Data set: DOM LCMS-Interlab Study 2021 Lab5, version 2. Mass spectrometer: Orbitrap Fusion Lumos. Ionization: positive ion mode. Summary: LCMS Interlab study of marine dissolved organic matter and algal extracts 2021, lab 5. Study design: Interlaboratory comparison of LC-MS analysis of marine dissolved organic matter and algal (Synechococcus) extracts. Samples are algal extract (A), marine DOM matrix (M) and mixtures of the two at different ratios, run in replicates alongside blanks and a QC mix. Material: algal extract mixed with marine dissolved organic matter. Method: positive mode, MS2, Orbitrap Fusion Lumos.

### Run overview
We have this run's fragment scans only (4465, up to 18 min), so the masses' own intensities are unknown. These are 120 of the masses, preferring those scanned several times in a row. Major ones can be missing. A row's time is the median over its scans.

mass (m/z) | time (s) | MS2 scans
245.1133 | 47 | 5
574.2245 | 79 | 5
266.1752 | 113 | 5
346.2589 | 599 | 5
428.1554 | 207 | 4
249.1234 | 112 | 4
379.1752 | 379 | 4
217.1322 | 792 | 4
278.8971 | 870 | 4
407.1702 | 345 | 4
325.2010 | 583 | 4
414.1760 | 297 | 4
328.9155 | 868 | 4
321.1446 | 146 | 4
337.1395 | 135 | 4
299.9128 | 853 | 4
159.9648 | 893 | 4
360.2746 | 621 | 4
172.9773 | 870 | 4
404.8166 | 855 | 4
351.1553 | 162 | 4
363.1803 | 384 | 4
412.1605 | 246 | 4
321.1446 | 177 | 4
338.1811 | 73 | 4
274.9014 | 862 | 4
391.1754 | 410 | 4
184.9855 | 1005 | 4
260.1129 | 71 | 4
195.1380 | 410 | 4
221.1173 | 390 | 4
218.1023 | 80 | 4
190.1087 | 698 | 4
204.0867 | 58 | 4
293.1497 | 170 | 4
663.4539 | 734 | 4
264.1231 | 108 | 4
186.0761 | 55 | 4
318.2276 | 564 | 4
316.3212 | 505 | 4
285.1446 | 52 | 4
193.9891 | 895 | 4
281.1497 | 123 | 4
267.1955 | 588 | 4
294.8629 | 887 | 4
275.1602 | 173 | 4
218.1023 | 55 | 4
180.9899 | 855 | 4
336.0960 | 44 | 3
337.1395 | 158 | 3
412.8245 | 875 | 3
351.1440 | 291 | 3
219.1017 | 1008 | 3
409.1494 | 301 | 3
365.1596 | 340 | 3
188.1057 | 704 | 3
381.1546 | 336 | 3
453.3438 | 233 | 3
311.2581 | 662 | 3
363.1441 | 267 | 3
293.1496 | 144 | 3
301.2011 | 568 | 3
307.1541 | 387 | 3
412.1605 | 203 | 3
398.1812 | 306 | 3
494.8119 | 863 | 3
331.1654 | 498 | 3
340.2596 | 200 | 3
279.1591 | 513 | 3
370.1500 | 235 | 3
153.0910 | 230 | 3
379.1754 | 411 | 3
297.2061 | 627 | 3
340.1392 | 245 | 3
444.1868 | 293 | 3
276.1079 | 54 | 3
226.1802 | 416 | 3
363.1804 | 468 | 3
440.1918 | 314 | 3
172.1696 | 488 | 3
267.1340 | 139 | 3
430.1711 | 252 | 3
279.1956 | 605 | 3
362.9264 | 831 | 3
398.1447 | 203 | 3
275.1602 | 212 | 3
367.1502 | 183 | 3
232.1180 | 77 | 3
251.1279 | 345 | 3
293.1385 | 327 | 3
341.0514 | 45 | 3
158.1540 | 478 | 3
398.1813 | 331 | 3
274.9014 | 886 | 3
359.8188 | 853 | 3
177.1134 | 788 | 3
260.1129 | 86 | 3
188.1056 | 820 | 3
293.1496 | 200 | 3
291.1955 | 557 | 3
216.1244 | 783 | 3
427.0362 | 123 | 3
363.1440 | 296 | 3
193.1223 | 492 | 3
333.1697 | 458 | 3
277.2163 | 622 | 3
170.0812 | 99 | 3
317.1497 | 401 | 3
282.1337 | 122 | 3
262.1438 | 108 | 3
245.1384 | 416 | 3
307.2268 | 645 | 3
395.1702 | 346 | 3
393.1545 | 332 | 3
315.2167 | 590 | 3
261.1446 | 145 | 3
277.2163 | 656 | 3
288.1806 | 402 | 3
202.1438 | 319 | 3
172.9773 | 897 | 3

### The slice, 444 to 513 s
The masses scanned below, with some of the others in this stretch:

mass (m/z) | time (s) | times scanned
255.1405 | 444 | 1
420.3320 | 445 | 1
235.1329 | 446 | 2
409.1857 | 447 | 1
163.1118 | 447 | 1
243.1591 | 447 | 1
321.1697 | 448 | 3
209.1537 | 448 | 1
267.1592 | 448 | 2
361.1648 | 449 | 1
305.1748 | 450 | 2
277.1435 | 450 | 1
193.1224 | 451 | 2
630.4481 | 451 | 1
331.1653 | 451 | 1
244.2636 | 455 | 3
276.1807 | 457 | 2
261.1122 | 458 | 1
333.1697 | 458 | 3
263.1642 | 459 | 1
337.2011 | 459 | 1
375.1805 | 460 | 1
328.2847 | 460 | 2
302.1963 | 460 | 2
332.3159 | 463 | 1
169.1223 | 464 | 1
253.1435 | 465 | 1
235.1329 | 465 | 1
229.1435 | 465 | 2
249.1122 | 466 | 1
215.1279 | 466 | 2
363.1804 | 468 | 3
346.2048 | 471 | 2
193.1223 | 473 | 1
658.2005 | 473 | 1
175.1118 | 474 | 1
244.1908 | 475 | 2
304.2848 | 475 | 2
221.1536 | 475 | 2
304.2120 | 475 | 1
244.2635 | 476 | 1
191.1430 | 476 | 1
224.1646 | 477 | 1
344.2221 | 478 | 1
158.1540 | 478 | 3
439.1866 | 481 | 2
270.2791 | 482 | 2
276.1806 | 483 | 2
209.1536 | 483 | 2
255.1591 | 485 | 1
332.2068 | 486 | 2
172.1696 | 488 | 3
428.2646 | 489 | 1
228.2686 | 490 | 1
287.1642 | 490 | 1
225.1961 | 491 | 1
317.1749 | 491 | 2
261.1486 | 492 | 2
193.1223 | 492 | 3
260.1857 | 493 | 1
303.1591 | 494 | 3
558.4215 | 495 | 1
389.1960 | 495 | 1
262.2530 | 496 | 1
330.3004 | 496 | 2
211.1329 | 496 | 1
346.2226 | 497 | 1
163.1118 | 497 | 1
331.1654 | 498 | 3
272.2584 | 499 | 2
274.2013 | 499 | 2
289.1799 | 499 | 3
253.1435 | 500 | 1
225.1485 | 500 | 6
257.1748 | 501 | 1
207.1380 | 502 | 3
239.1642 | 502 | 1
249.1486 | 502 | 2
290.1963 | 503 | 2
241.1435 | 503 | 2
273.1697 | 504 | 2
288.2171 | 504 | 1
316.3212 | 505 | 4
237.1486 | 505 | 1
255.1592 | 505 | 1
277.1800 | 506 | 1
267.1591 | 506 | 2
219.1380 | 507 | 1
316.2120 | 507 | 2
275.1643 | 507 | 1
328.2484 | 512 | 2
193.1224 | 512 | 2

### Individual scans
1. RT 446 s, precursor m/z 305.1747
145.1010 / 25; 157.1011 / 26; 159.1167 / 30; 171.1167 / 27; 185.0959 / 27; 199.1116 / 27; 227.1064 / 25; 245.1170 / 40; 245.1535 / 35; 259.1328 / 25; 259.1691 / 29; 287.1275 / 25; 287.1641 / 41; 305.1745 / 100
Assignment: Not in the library, but it fragments like parthenolide (C=C1C(=O)OC2C1CCC(C)=CCCC1(C)OC21) offset by +56.0262 = +C3H4O. That gives C18H24O4 ([M+H]+). Treat the relationship as a lead only.
Assigned peaks: 145.1010: C11H13+ | 157.1011: C12H13+ | 159.1167: C12H15+ | 171.1167: C13H15+ | 185.0959: C13H13O+ | 199.1116: C14H15O+ | 227.1064: C15H15O2+ | 245.1170: C15H17O3+ (C3H8O lost) | 245.1535: C16H21O2+ (C2H4O2 lost) | 259.1328: C16H19O3+ (C2H6O lost) | 259.1691: C17H23O2+ (CH2O2 lost) | 287.1641: C18H23O3+ (H2O lost) | 305.1745: C18H25O4+ (precursor)

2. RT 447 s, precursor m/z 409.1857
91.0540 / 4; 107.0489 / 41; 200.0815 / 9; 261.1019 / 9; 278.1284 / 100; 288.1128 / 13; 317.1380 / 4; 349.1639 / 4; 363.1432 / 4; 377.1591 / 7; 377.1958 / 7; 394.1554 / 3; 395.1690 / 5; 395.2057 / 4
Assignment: Ion formula C21H29O8+; adduct and structure open. A better scan would help confirm this.

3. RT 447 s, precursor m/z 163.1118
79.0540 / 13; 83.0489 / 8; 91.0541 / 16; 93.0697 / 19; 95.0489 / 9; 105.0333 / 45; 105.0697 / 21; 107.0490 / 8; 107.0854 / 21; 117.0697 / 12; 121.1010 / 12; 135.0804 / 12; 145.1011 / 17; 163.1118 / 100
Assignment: Ion formula C11H15O+; adduct and structure open.
Assigned peaks: 79.0540: C6H7+ (C5H8O lost) | 83.0489: C5H7O+ (C6H8 lost) | 91.0541: C7H7+ (C4H8O lost) | 93.0697: C7H9+ (C4H6O lost) | 95.0489: C6H7O+ (C5H8 lost) | 105.0333: C7H5O+ (C4H10 lost) | 105.0697: C8H9+ (C3H6O lost) | 107.0490: C7H7O+ (C4H8 lost) | 107.0854: C8H11+ (C3H4O lost) | 117.0697: C9H9+ (C2H6O lost) | 121.1010: C9H13+ (C2H2O lost) | 135.0804: C9H11O+ (C2H4 lost) | 145.1011: C11H13+ (H2O lost) | 163.1118: C11H15O+ (precursor)

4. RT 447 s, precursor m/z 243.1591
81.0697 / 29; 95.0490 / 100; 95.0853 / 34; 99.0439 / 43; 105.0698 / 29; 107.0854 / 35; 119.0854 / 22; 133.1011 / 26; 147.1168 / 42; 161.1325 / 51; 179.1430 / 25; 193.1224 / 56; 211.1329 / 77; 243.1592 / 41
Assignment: C13H23O4+; most likely C13H22O4 as [M+H]+. No structure assigned.
Assigned peaks: 81.0697: C6H9+ | 95.0490: C6H7O+ | 95.0853: C7H11+ | 99.0439: C5H7O2+ | 105.0698: C8H9+ | 107.0854: C8H11+ | 119.0854: C9H11+ | 133.1011: C10H13+ | 147.1168: C11H15+ | 161.1325: C12H17+ | 179.1430: C12H19O+ (CH2O2 + H2O lost) | 193.1224: C12H17O2+ | 211.1329: C12H19O3+ (CH4O lost) | 243.1592: C13H23O4+ (precursor)

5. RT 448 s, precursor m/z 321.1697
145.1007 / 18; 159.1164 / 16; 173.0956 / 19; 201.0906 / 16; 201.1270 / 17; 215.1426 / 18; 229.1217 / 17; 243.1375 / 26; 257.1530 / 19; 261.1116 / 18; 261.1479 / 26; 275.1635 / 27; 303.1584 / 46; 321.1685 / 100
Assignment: C18H25O5+; most likely C18H24O5 as [M+H]+. No structure assigned.
Assigned peaks: 145.1007: C11H13+ | 159.1164: C12H15+ | 173.0956: C12H13O+ | 201.0906: C13H13O2+ | 201.1270: C14H17O+ | 215.1426: C15H19O+ | 229.1217: C15H17O2+ (C3H8O3 lost) | 243.1375: C16H19O2+ (C2H6O3 lost) | 257.1530: C17H21O2+ (CH2O2 + H2O lost) | 261.1116: C15H17O4+ (C3H8O lost) | 261.1479: C16H21O3+ (C2H4O2 lost) | 275.1635: C17H23O3+ (CH2O2 lost) | 303.1584: C18H23O4+ (H2O lost) | 321.1685: C18H25O5+ (precursor)

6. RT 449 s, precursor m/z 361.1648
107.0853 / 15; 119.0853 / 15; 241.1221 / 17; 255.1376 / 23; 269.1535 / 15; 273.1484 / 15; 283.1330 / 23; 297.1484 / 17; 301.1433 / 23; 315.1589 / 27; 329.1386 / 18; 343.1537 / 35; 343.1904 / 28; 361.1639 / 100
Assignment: C20H25O6+; most likely C20H24O6 as [M+H]+. No structure assigned.
Assigned peaks: 107.0853: C8H11+ | 119.0853: C9H11+ | 241.1221: C16H17O2+ | 255.1376: C17H19O2+ | 269.1535: C18H21O2+ (C2H4O4 lost) | 273.1484: C17H21O3+ (C3H4O3 lost) | 283.1330: C18H19O3+ (C2H6O3 lost) | 297.1484: C19H21O3+ (CH2O2 + H2O lost) | 301.1433: C18H21O4+ (C2H4O2 lost) | 315.1589: C19H23O4+ (CH2O2 lost) | 329.1386: C19H21O5+ (CH4O lost) | 343.1537: C20H23O5+ (H2O lost) | 361.1639: C20H25O6+ (precursor)

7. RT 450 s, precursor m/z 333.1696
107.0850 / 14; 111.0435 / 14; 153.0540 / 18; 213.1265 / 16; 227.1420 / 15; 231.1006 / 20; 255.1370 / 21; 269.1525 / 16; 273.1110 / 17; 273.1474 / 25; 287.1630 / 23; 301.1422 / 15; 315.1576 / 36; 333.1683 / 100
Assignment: Ion formula C19H25O5+; adduct and structure open.
Assigned peaks: 107.0850: C8H11+ | 111.0435: C6H7O2+ | 153.0540: C8H9O3+ | 213.1265: C15H17O+ | 227.1420: C16H19O+ | 231.1006: C14H15O3+ | 255.1370: C17H19O2+ (C2H6O3 lost) | 269.1525: C18H21O2+ (CH2O2 + H2O lost) | 273.1110: C16H17O4+ (C3H8O lost) | 273.1474: C17H21O3+ (C2H4O2 lost) | 287.1630: C18H23O3+ (CH2O2 lost) | 301.1422: C18H21O4+ (CH4O lost) | 315.1576: C19H23O4+ (H2O lost) | 333.1683: C19H25O5+ (precursor)

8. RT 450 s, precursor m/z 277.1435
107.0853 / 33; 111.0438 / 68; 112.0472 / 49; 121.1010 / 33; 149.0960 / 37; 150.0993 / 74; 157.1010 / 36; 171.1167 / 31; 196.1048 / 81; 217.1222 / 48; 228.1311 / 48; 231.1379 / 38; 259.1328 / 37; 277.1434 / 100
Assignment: Ion formula C16H21O4+; adduct and structure open.
Assigned peaks: 107.0853: C8H11+ | 111.0438: C6H7O2+ | 121.1010: C9H13+ | 149.0960: C10H13O+ | 157.1010: C12H13+ | 171.1167: C13H15+ | 217.1222: C14H17O2+ (C2H4O2 lost) | 231.1379: C15H19O2+ (CH2O2 lost) | 259.1328: C16H19O3+ (H2O lost) | 277.1434: C16H21O4+ (precursor)

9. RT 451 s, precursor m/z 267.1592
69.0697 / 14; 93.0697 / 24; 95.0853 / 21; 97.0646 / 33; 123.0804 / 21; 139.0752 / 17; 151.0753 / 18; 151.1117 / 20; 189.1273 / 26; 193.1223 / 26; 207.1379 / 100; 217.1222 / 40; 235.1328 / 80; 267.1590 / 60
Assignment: Level 3: related to the [M+H]+ ion of Methyl jasmonate, CCC=CCC1C(=O)CCC1CC(=O)OC, with +C2H2O (+42.0106 Da). Likely C15H22O4, observed as [M+H]+. The formula is firmer than the structure.
Assigned peaks: 69.0697: C5H9+ | 93.0697: C7H9+ | 95.0853: C7H11+ | 97.0646: C6H9O+ | 123.0804: C8H11O+ | 139.0752: C8H11O2+ | 151.0753: C9H11O2+ | 151.1117: C10H15O+ | 189.1273: C13H17O+ (C2H6O3 lost) | 193.1223: C12H17O2+ (C3H6O2 lost) | 207.1379: C13H19O2+ (C2H4O2 lost) | 217.1222: C14H17O2+ | 235.1328: C14H19O3+ (CH4O lost) | 267.1590: C15H23O4+ (precursor)

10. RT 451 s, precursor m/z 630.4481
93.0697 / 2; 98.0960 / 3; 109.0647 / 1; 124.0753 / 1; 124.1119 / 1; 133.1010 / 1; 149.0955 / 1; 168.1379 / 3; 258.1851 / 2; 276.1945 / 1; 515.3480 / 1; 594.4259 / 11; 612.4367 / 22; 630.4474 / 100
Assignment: C36H60N3O6+; most likely C36H59N3O6 as [M+H]+. No structure assigned.
Assigned peaks: 93.0697: C7H9+ | 98.0960: C6H12N+ | 109.0647: C7H9O+ | 124.0753: C7H10NO+ | 124.1119: C8H14N+ | 133.1010: C10H13+ | 149.0955: C10H13O+ | 168.1379: C10H18NO+ | 258.1851: C17H24NO+ | 276.1945: C17H26NO2+ | 515.3480: C30H47N2O5+ | 594.4259: C36H56N3O4+ (2 H2O lost) | 612.4367: C36H58N3O5+ (H2O lost) | 630.4474: C36H60N3O6+ (precursor)

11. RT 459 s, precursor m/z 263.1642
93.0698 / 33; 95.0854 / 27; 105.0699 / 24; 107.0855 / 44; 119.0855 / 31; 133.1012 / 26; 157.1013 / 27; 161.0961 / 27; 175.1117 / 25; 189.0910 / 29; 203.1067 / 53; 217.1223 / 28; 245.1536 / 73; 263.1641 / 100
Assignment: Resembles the [M+H-H2O]+ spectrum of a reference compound (C=CC(C)(O)CCC=C(C)C1CC=C(C)C(=O)O1, m/z 233.1536); the precursor differs by +CH2O. Ion formula C16H23O3+. The link is tentative.
Assigned peaks: 93.0698: C7H9+ | 95.0854: C7H11+ | 105.0699: C8H9+ | 107.0855: C8H11+ | 119.0855: C9H11+ | 133.1012: C10H13+ | 157.1013: C12H13+ | 161.0961: C11H13O+ | 175.1117: C12H15O+ (C4H8O2 lost) | 189.0910: C12H13O2+ (C4H10O lost) | 203.1067: C13H15O2+ (C3H8O lost) | 217.1223: C14H17O2+ (C2H6O lost) | 245.1536: C16H21O2+ (H2O lost) | 263.1641: C16H23O3+ (precursor)

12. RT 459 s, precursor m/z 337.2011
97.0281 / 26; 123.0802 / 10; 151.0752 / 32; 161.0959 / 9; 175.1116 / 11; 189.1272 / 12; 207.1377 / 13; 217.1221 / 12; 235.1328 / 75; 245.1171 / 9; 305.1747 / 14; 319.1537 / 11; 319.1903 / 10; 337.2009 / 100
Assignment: Ion formula C19H29O5+; adduct and structure open.
Assigned peaks: 97.0281: C5H5O2+ | 123.0802: C8H11O+ | 151.0752: C9H11O2+ | 161.0959: C11H13O+ | 175.1116: C12H15O+ | 189.1272: C13H17O+ | 207.1377: C13H19O2+ | 217.1221: C14H17O2+ | 235.1328: C14H19O3+ | 305.1747: C18H25O4+ (CH4O lost) | 319.1903: C19H27O4+ (H2O lost) | 337.2009: C19H29O5+ (precursor)

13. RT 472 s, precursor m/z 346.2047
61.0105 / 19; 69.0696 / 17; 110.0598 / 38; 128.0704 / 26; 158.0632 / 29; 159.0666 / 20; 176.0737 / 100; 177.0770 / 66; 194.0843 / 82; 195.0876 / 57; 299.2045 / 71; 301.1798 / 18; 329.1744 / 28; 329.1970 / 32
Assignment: Best ion formula, uncertain: C17H32NO4S+. A better scan would help confirm this.
Assigned peaks: 61.0105: C2H5S+ | 69.0696: C5H9+ | 110.0598: C6H8NO+ | 128.0704: C6H10NO2+ | 158.0632: C7H12NOS+ | 159.0666: C10H9NO+• | 176.0737: C7H14NO2S+ | 194.0843: C7H16NO3S+

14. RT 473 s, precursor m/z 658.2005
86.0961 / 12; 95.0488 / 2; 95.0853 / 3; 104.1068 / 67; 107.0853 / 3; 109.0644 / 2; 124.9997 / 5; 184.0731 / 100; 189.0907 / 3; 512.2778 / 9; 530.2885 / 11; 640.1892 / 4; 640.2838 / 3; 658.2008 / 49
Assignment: Fragments with one fitting formula: 104.1068 C5H14NO+, 86.0961 C5H12N+. Formula: undetermined. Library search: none.

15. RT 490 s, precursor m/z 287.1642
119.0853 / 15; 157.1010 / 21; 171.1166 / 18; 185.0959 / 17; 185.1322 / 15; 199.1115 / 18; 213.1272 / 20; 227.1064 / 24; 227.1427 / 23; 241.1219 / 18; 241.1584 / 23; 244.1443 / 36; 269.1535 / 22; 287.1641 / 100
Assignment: Ion formula C18H23O3+; adduct and structure open. This ion alone may not settle the call.
Assigned peaks: 119.0853: C9H11+ | 157.1010: C12H13+ | 171.1166: C13H15+ | 185.0959: C13H13O+ | 185.1322: C14H17+ | 199.1115: C14H15O+ (C4H8O2 lost) | 213.1272: C15H17O+ (C3H6O2 lost) | 227.1064: C15H15O2+ (C3H8O lost) | 227.1427: C16H19O+ (C2H4O2 lost) | 241.1219: C16H17O2+ (C2H6O lost) | 241.1584: C17H21O+ (CH2O2 lost) | 269.1535: C18H21O2+ (H2O lost) | 287.1641: C18H23O3+ (precursor)

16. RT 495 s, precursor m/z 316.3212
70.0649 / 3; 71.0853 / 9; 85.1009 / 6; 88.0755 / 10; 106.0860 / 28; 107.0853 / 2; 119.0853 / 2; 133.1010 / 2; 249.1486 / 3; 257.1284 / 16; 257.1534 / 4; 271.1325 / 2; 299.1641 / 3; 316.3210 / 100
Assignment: Best ion formula, uncertain: C19H42NO2+.
Assigned peaks: 70.0649: C4H8N+ | 71.0853: C5H11+ | 85.1009: C6H13+ | 88.0755: C4H10NO+ | 106.0860: C4H12NO2+ | 107.0853: C8H11+ | 316.3210: C19H42NO2+ (precursor)

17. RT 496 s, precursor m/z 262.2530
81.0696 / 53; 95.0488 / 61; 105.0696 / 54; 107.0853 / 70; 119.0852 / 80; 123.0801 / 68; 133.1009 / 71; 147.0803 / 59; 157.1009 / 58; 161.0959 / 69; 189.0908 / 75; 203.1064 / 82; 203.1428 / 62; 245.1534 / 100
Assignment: Best ion formula, uncertain: C18H32N+. Some main peaks are unassigned, so the spectrum may be mixed.

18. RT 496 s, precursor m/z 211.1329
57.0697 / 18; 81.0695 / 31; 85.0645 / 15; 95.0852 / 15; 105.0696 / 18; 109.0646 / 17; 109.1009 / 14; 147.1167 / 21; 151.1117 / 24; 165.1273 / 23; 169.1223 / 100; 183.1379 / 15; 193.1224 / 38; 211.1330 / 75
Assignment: Ion formula C12H19O3+; adduct and structure open.
Assigned peaks: 57.0697: C4H9+ | 81.0695: C6H9+ | 85.0645: C5H9O+ | 95.0852: C7H11+ | 105.0696: C8H9+ | 109.0646: C7H9O+ | 109.1009: C8H13+ | 147.1167: C11H15+ (CH2O2 + H2O lost) | 151.1117: C10H15O+ (C2H4O2 lost) | 165.1273: C11H17O+ (CH2O2 lost) | 169.1223: C10H17O2+ (C2H2O lost) | 183.1379: C11H19O2+ (CO lost) | 193.1224: C12H17O2+ (H2O lost) | 211.1330: C12H19O3+ (precursor)

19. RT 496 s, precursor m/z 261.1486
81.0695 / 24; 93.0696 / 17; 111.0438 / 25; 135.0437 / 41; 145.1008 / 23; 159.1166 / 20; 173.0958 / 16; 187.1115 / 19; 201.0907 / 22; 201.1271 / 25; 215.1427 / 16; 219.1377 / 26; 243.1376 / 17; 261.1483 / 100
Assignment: Ion formula C16H21O3+; adduct and structure open.
Assigned peaks: 81.0695: C6H9+ | 93.0696: C7H9+ | 111.0438: C6H7O2+ | 135.0437: C8H7O2+ | 145.1008: C11H13+ | 159.1166: C12H15+ | 173.0958: C12H13O+ (C4H8O2 lost) | 187.1115: C13H15O+ (C3H6O2 lost) | 201.0907: C13H13O2+ (C3H8O lost) | 201.1271: C14H17O+ (C2H4O2 lost) | 215.1427: C15H19O+ (CH2O2 lost) | 219.1377: C14H19O2+ (C2H2O lost) | 243.1376: C16H19O2+ (H2O lost) | 261.1483: C16H21O3+ (precursor)

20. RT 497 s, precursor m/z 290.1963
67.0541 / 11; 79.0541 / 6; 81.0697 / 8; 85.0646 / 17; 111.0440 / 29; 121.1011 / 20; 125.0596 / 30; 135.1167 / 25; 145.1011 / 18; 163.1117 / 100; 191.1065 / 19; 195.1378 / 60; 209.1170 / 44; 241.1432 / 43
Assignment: Ion formula C14H28NO5+; adduct and structure open.
Assigned peaks: 67.0541: C5H7+ | 79.0541: C6H7+ | 81.0697: C6H9+ | 85.0646: C5H9O+ | 111.0440: C6H7O2+ | 121.1011: C9H13+ | 125.0596: C7H9O2+ | 135.1167: C10H15+ | 145.1011: C11H13+ | 163.1117: C11H15O+ | 191.1065: C12H15O2+ | 195.1378: C12H19O2+ | 209.1170: C12H17O3+ | 241.1432: C13H21O4+

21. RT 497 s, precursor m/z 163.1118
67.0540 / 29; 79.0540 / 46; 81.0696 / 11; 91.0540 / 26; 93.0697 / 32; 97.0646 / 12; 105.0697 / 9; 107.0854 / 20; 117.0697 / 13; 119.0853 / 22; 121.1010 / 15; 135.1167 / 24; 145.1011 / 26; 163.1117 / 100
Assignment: Ion formula C11H15O+; adduct and structure open.
Assigned peaks: 67.0540: C5H7+ (C6H8O lost) | 79.0540: C6H7+ (C5H8O lost) | 81.0696: C6H9+ (C5H6O lost) | 91.0540: C7H7+ (C4H8O lost) | 93.0697: C7H9+ (C4H6O lost) | 97.0646: C6H9O+ (C5H6 lost) | 105.0697: C8H9+ (C3H6O lost) | 107.0854: C8H11+ (C3H4O lost) | 117.0697: C9H9+ (C2H6O lost) | 119.0853: C9H11+ (C2H4O lost) | 121.1010: C9H13+ (C2H2O lost) | 135.1167: C10H15+ (CO lost) | 145.1011: C11H13+ (H2O lost) | 163.1117: C11H15O+ (precursor)

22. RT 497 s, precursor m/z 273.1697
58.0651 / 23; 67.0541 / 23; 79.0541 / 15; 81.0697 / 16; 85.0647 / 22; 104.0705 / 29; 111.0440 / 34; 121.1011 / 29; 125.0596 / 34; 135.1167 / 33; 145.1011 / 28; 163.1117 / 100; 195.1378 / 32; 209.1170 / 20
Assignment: C14H25O5+; most likely C14H24O5 as [M+H]+. No structure assigned.
Assigned peaks: 67.0541: C5H7+ | 79.0541: C6H7+ | 81.0697: C6H9+ | 85.0647: C5H9O+ | 111.0440: C6H7O2+ | 121.1011: C9H13+ | 125.0596: C7H9O2+ | 135.1167: C10H15+ | 145.1011: C11H13+ | 163.1117: C11H15O+ | 195.1378: C12H19O2+ (C2H6O3 lost) | 209.1170: C12H17O3+

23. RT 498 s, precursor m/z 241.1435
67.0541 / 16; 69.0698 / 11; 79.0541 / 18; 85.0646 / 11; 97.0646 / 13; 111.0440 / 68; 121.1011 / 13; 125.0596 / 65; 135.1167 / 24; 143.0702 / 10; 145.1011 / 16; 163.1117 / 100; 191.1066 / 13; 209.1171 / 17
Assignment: Ion formula C13H21O4+; adduct and structure open.
Assigned peaks: 67.0541: C5H7+ | 69.0698: C5H9+ | 79.0541: C6H7+ | 85.0646: C5H9O+ | 97.0646: C6H9O+ | 111.0440: C6H7O2+ | 121.1011: C9H13+ | 125.0596: C7H9O2+ | 135.1167: C10H15+ | 143.0702: C7H11O3+ (C6H10O lost) | 145.1011: C11H13+ | 163.1117: C11H15O+ (C2H6O3 lost) | 191.1066: C12H15O2+ | 209.1171: C12H17O3+ (CH4O lost)

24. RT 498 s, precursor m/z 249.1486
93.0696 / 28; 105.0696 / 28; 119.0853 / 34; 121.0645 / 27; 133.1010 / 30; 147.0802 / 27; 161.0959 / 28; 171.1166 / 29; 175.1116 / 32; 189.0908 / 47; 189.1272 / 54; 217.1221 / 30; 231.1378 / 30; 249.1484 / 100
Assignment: Ion formula C15H21O3+; adduct and structure open.
Assigned peaks: 93.0696: C7H9+ | 105.0696: C8H9+ | 119.0853: C9H11+ | 121.0645: C8H9O+ | 133.1010: C10H13+ | 147.0802: C10H11O+ | 161.0959: C11H13O+ (C4H8O2 lost) | 171.1166: C13H15+ (C2H6O3 lost) | 175.1116: C12H15O+ (C3H6O2 lost) | 189.0908: C12H13O2+ (C3H8O lost) | 189.1272: C13H17O+ (C2H4O2 lost) | 217.1221: C14H17O2+ (CH4O lost) | 231.1378: C15H19O2+ (H2O lost) | 249.1484: C15H21O3+ (precursor)

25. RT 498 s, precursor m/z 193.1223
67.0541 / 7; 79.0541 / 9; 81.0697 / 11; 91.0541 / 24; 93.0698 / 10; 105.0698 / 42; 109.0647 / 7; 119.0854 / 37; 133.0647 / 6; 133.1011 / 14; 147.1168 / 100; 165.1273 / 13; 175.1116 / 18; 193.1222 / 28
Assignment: Ion formula C12H17O2+; adduct and structure open.
Assigned peaks: 67.0541: C5H7+ | 79.0541: C6H7+ | 81.0697: C6H9+ | 91.0541: C7H7+ | 93.0698: C7H9+ | 105.0698: C8H9+ (C4H8O2 lost) | 109.0647: C7H9O+ (C5H8O lost) | 119.0854: C9H11+ (C3H6O2 lost) | 133.0647: C9H9O+ (C3H8O lost) | 133.1011: C10H13+ (C2H4O2 lost) | 147.1168: C11H15+ (CH2O2 lost) | 165.1273: C11H17O+ (CO lost) | 175.1116: C12H15O+ (H2O lost) | 193.1222: C12H17O2+ (precursor)

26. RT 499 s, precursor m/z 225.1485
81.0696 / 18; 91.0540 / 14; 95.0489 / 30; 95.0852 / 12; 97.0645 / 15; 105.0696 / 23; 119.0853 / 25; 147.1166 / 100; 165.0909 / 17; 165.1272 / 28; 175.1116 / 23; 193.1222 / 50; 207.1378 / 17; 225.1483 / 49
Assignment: Ion formula C13H21O3+; adduct and structure open.
Assigned peaks: 81.0696: C6H9+ | 91.0540: C7H7+ | 95.0489: C6H7O+ | 95.0852: C7H11+ | 97.0645: C6H9O+ | 105.0696: C8H9+ | 119.0853: C9H11+ | 147.1166: C11H15+ (C2H6O3 lost) | 165.0909: C10H13O2+ (C3H8O lost) | 165.1272: C11H17O+ (C2H4O2 lost) | 175.1116: C12H15O+ | 193.1222: C12H17O2+ (CH4O lost) | 207.1378: C13H19O2+ (H2O lost) | 225.1483: C13H21O3+ (precursor)

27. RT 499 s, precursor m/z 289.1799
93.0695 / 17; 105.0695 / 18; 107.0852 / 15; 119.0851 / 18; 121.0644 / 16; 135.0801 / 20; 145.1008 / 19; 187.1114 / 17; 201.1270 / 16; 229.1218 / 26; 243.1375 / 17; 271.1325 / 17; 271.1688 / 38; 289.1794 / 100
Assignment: Ion formula C18H25O3+; adduct and structure open.
Assigned peaks: 93.0695: C7H9+ | 105.0695: C8H9+ | 107.0852: C8H11+ | 119.0851: C9H11+ | 121.0644: C8H9O+ | 135.0801: C9H11O+ | 145.1008: C11H13+ | 187.1114: C13H15O+ | 201.1270: C14H17O+ (C4H8O2 lost) | 229.1218: C15H17O2+ (C3H8O lost) | 243.1375: C16H19O2+ (C2H6O lost) | 271.1688: C18H23O2+ (H2O lost) | 289.1794: C18H25O3+ (precursor)

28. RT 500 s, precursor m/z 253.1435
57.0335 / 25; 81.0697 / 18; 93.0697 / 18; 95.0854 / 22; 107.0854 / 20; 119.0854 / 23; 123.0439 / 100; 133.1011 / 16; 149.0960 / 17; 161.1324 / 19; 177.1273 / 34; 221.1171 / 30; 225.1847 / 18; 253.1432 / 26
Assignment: Ion formula C14H21O4+; adduct and structure open.
Assigned peaks: 57.0335: C3H5O+ | 81.0697: C6H9+ | 93.0697: C7H9+ | 95.0854: C7H11+ | 107.0854: C8H11+ | 119.0854: C9H11+ | 123.0439: C7H7O2+ | 133.1011: C10H13+ | 149.0960: C10H13O+ | 161.1324: C12H17+ (C2H4O4 lost) | 177.1273: C12H17O+ (C2H4O3 lost) | 221.1171: C13H17O3+ (CH4O lost) | 253.1432: C14H21O4+ (precursor)

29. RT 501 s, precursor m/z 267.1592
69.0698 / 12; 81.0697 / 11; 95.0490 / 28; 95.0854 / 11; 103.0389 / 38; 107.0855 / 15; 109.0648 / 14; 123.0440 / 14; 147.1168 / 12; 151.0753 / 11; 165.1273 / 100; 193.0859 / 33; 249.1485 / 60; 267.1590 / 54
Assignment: Ion formula C15H23O4+; adduct and structure open.
Assigned peaks: 69.0698: C5H9+ | 81.0697: C6H9+ | 95.0490: C6H7O+ | 95.0854: C7H11+ | 103.0389: C4H7O3+ | 107.0855: C8H11+ | 109.0648: C7H9O+ | 123.0440: C7H7O2+ | 147.1168: C11H15+ | 151.0753: C9H11O2+ | 165.1273: C11H17O+ | 193.0859: C11H13O3+ (C4H10O lost) | 249.1485: C15H21O3+ (H2O lost) | 267.1590: C15H23O4+ (precursor)

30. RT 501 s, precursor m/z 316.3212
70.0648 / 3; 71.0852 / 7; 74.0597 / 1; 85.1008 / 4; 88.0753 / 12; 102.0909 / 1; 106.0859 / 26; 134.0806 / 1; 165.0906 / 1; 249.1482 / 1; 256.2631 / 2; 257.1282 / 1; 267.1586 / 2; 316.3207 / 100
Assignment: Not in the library, but it fragments like 2,2'-(Tetradecylimino)diethanol (CCCCCCCCCCCCCCN(CCO)CCO) offset by +14.0157 = +CH2. Likely C19H41NO2, observed as [M+H]+. Treat the relationship as a lead only.
Assigned peaks: 70.0648: C4H8N+ | 71.0852: C5H11+ | 74.0597: C3H8NO+ | 85.1008: C6H13+ | 88.0753: C4H10NO+ | 102.0909: C5H12NO+ | 106.0859: C4H12NO2+ | 316.3207: C19H42NO2+ (precursor)

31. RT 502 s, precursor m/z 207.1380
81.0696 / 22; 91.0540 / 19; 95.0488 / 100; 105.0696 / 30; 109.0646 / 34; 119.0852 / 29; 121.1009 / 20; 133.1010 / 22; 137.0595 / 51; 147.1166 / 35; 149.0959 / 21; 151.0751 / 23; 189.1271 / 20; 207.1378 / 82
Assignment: Ion formula C13H19O2+; adduct and structure open.
Assigned peaks: 81.0696: C6H9+ | 91.0540: C7H7+ | 95.0488: C6H7O+ | 105.0696: C8H9+ | 109.0646: C7H9O+ (C6H10O lost) | 119.0852: C9H11+ (C4H8O2 lost) | 121.1009: C9H13+ (C4H6O2 lost) | 133.1010: C10H13+ (C3H6O2 lost) | 137.0595: C8H9O2+ (C5H10 lost) | 147.1166: C11H15+ (C2H4O2 lost) | 149.0959: C10H13O+ (C3H6O lost) | 151.0751: C9H11O2+ (C4H8 lost) | 189.1271: C13H17O+ (H2O lost) | 207.1378: C13H19O2+ (precursor)

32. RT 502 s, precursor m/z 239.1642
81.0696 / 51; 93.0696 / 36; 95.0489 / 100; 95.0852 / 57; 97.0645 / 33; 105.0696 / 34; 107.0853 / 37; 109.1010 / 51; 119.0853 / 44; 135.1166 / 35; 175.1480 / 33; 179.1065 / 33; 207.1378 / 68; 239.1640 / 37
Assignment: Ion formula C14H23O3+; adduct and structure open.
Assigned peaks: 81.0696: C6H9+ | 93.0696: C7H9+ | 95.0489: C6H7O+ | 95.0852: C7H11+ | 97.0645: C6H9O+ | 105.0696: C8H9+ | 107.0853: C8H11+ | 109.1010: C8H13+ | 119.0853: C9H11+ | 135.1166: C10H15+ | 175.1480: C13H19+ (CH2O2 + H2O lost) | 179.1065: C11H15O2+ (C3H8O lost) | 207.1378: C13H19O2+ (CH4O lost) | 239.1640: C14H23O3+ (precursor)

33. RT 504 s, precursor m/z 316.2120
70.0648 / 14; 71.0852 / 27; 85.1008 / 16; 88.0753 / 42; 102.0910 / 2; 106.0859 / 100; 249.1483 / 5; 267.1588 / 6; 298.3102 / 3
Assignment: Ion formula C16H30NO5+; adduct and structure open.
Assigned peaks: 71.0852: C5H11+ | 85.1008: C6H13+ | 249.1483: C15H21O3+ | 267.1588: C15H23O4+

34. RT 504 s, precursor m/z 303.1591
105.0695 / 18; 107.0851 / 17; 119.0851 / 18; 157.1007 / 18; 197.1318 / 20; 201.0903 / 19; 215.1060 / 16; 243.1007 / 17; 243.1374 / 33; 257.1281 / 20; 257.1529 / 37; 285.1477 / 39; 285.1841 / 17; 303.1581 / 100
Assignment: Ion formula C18H23O4+; adduct and structure open.
Assigned peaks: 105.0695: C8H9+ | 107.0851: C8H11+ | 119.0851: C9H11+ | 157.1007: C12H13+ | 197.1318: C15H17+ | 201.0903: C13H13O2+ | 215.1060: C14H15O2+ (C4H8O2 lost) | 243.1007: C15H15O3+ (C3H8O lost) | 243.1374: C16H19O2+ (C2H4O2 lost) | 257.1529: C17H21O2+ (CH2O2 lost) | 285.1477: C18H21O3+ (H2O lost) | 303.1581: C18H23O4+ (precursor)

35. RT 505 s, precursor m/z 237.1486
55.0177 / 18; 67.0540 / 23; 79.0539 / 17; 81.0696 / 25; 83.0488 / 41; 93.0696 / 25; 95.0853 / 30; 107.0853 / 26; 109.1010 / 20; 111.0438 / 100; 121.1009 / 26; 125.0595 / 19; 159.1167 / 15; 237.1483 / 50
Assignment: Ion formula C14H21O3+; adduct and structure open.
Assigned peaks: 55.0177: C3H3O+ | 67.0540: C5H7+ | 79.0539: C6H7+ | 81.0696: C6H9+ | 83.0488: C5H7O+ | 93.0696: C7H9+ | 95.0853: C7H11+ | 107.0853: C8H11+ | 109.1010: C8H13+ | 111.0438: C6H7O2+ | 121.1009: C9H13+ | 125.0595: C7H9O2+ | 159.1167: C12H15+ (C2H6O3 lost) | 237.1483: C14H21O3+ (precursor)

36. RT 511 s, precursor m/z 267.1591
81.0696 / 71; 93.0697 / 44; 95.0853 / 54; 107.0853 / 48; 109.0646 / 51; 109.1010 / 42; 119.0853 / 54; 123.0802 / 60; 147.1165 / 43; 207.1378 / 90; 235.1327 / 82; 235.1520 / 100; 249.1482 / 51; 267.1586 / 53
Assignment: Ion formula C15H23O4+; adduct and structure open.
Assigned peaks: 81.0696: C6H9+ | 93.0697: C7H9+ | 95.0853: C7H11+ | 107.0853: C8H11+ | 109.0646: C7H9O+ | 109.1010: C8H13+ | 119.0853: C9H11+ | 123.0802: C8H11O+ | 147.1165: C11H15+ | 207.1378: C13H19O2+ (C2H4O2 lost) | 235.1327: C14H19O3+ (CH4O lost) | 249.1482: C15H21O3+ (H2O lost) | 267.1586: C15H23O4+ (precursor)
Possible structures for C15H24O5 [M+H-H2O]+ (probability): Dihydroartemisinin, CC1CCC2C(C)C(O)OC3OC4(C)CCC1C32OO4 0.12 | not listed 0.88

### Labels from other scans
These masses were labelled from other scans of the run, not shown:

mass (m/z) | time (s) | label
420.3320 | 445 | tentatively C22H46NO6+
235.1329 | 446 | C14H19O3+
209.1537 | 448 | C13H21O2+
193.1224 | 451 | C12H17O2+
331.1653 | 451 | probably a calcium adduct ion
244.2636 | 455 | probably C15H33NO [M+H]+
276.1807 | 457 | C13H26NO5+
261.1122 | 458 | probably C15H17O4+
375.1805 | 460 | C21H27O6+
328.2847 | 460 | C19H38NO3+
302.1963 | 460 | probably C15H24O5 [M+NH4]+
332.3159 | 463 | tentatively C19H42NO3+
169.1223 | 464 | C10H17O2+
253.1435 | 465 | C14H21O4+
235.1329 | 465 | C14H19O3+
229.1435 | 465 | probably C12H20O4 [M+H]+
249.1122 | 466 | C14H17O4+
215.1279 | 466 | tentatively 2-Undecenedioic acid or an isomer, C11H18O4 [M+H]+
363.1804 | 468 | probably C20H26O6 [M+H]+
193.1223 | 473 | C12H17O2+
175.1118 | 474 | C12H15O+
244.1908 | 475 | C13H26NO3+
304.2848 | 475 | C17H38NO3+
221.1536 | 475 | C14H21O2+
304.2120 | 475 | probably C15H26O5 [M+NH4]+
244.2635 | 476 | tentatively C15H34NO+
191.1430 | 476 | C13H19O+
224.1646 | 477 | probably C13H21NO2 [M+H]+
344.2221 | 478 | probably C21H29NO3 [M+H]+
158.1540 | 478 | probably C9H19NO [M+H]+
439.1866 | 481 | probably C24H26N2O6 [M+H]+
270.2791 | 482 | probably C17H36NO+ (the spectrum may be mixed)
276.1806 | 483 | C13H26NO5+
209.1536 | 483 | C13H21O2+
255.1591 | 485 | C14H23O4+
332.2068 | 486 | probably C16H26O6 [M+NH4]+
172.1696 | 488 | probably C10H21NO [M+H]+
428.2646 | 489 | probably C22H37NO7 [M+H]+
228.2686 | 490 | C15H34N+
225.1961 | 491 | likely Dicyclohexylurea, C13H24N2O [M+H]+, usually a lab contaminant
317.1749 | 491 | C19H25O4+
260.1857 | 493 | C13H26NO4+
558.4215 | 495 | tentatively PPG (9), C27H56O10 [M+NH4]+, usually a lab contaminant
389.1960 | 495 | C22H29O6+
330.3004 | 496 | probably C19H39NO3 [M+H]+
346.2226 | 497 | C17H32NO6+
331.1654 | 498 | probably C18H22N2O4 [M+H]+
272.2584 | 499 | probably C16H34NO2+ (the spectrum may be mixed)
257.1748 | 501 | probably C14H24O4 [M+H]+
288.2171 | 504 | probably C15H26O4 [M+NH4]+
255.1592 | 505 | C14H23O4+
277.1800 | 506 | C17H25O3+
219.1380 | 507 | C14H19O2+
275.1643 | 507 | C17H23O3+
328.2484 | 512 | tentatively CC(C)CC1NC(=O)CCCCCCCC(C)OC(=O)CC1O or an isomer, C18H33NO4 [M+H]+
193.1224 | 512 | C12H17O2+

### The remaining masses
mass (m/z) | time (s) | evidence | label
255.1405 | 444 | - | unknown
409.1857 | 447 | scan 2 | probably C21H29O8+
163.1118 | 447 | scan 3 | C11H15O+
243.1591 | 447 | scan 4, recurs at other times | probably C13H22O4 [M+H]+ (perhaps background, or a peak's tail)
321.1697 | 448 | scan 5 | probably C18H24O5 [M+H]+
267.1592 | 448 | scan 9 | probably C15H22O4 [M+H]+
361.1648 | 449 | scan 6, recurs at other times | probably C20H24O6 [M+H]+ (perhaps background, or a peak's tail)
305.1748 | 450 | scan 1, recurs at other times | probably C18H24O4 [M+H]+ (perhaps background, or a peak's tail)
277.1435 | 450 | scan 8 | C16H21O4+
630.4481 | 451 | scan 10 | probably C36H59N3O6 [M+H]+
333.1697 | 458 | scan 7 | C19H25O5+
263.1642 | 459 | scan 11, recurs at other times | C16H23O3+ (perhaps background, or a peak's tail)
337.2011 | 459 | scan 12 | C19H29O5+
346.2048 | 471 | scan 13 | tentatively C17H32NO4S+
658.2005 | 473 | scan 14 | unknown
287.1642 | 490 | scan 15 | probably C18H23O3+
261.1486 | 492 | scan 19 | C16H21O3+
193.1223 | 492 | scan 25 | C12H17O2+
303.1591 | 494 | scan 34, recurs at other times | C18H23O4+ (perhaps background, or a peak's tail)
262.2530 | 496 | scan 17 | tentatively C18H32N+ (the spectrum may be mixed)
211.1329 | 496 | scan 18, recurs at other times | C12H19O3+ (perhaps background, or a peak's tail)
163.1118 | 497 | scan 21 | C11H15O+
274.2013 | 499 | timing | probably [M+NH4]+ of the molecule that gives 257.1748 (C14H24O4)
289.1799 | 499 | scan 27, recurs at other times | C18H25O3+ (perhaps background, or a peak's tail)
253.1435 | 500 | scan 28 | C14H21O4+
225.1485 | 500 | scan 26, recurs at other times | C13H21O3+ (perhaps background, or a peak's tail)
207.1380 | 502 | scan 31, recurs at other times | C13H19O2+ (perhaps background, or a peak's tail)
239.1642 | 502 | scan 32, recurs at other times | C14H23O3+ (perhaps background, or a peak's tail)
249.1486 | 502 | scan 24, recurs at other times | C15H21O3+ (perhaps background, or a peak's tail)
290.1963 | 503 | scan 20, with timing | probably [M+NH4]+ of the molecule that gives 273.1697 (C14H24O5)
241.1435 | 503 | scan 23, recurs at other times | C13H21O4+ (perhaps background, or a peak's tail)
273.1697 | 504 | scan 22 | probably C14H24O5 [M+H]+
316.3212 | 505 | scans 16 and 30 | probably C19H41NO2 [M+H]+
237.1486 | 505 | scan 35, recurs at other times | C14H21O3+ (perhaps background, or a peak's tail)
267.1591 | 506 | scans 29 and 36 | C15H23O4+
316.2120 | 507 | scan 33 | C16H30NO5+

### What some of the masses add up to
- At 501 s, 2 masses probably come from one molecule, C14H24O4: 257.1748 [M+H]+ and 274.2013 [M+NH4]+.
- At 504 s, 2 masses probably come from one molecule, C14H24O5: 273.1697 [M+H]+ and 290.1963 [M+NH4]+.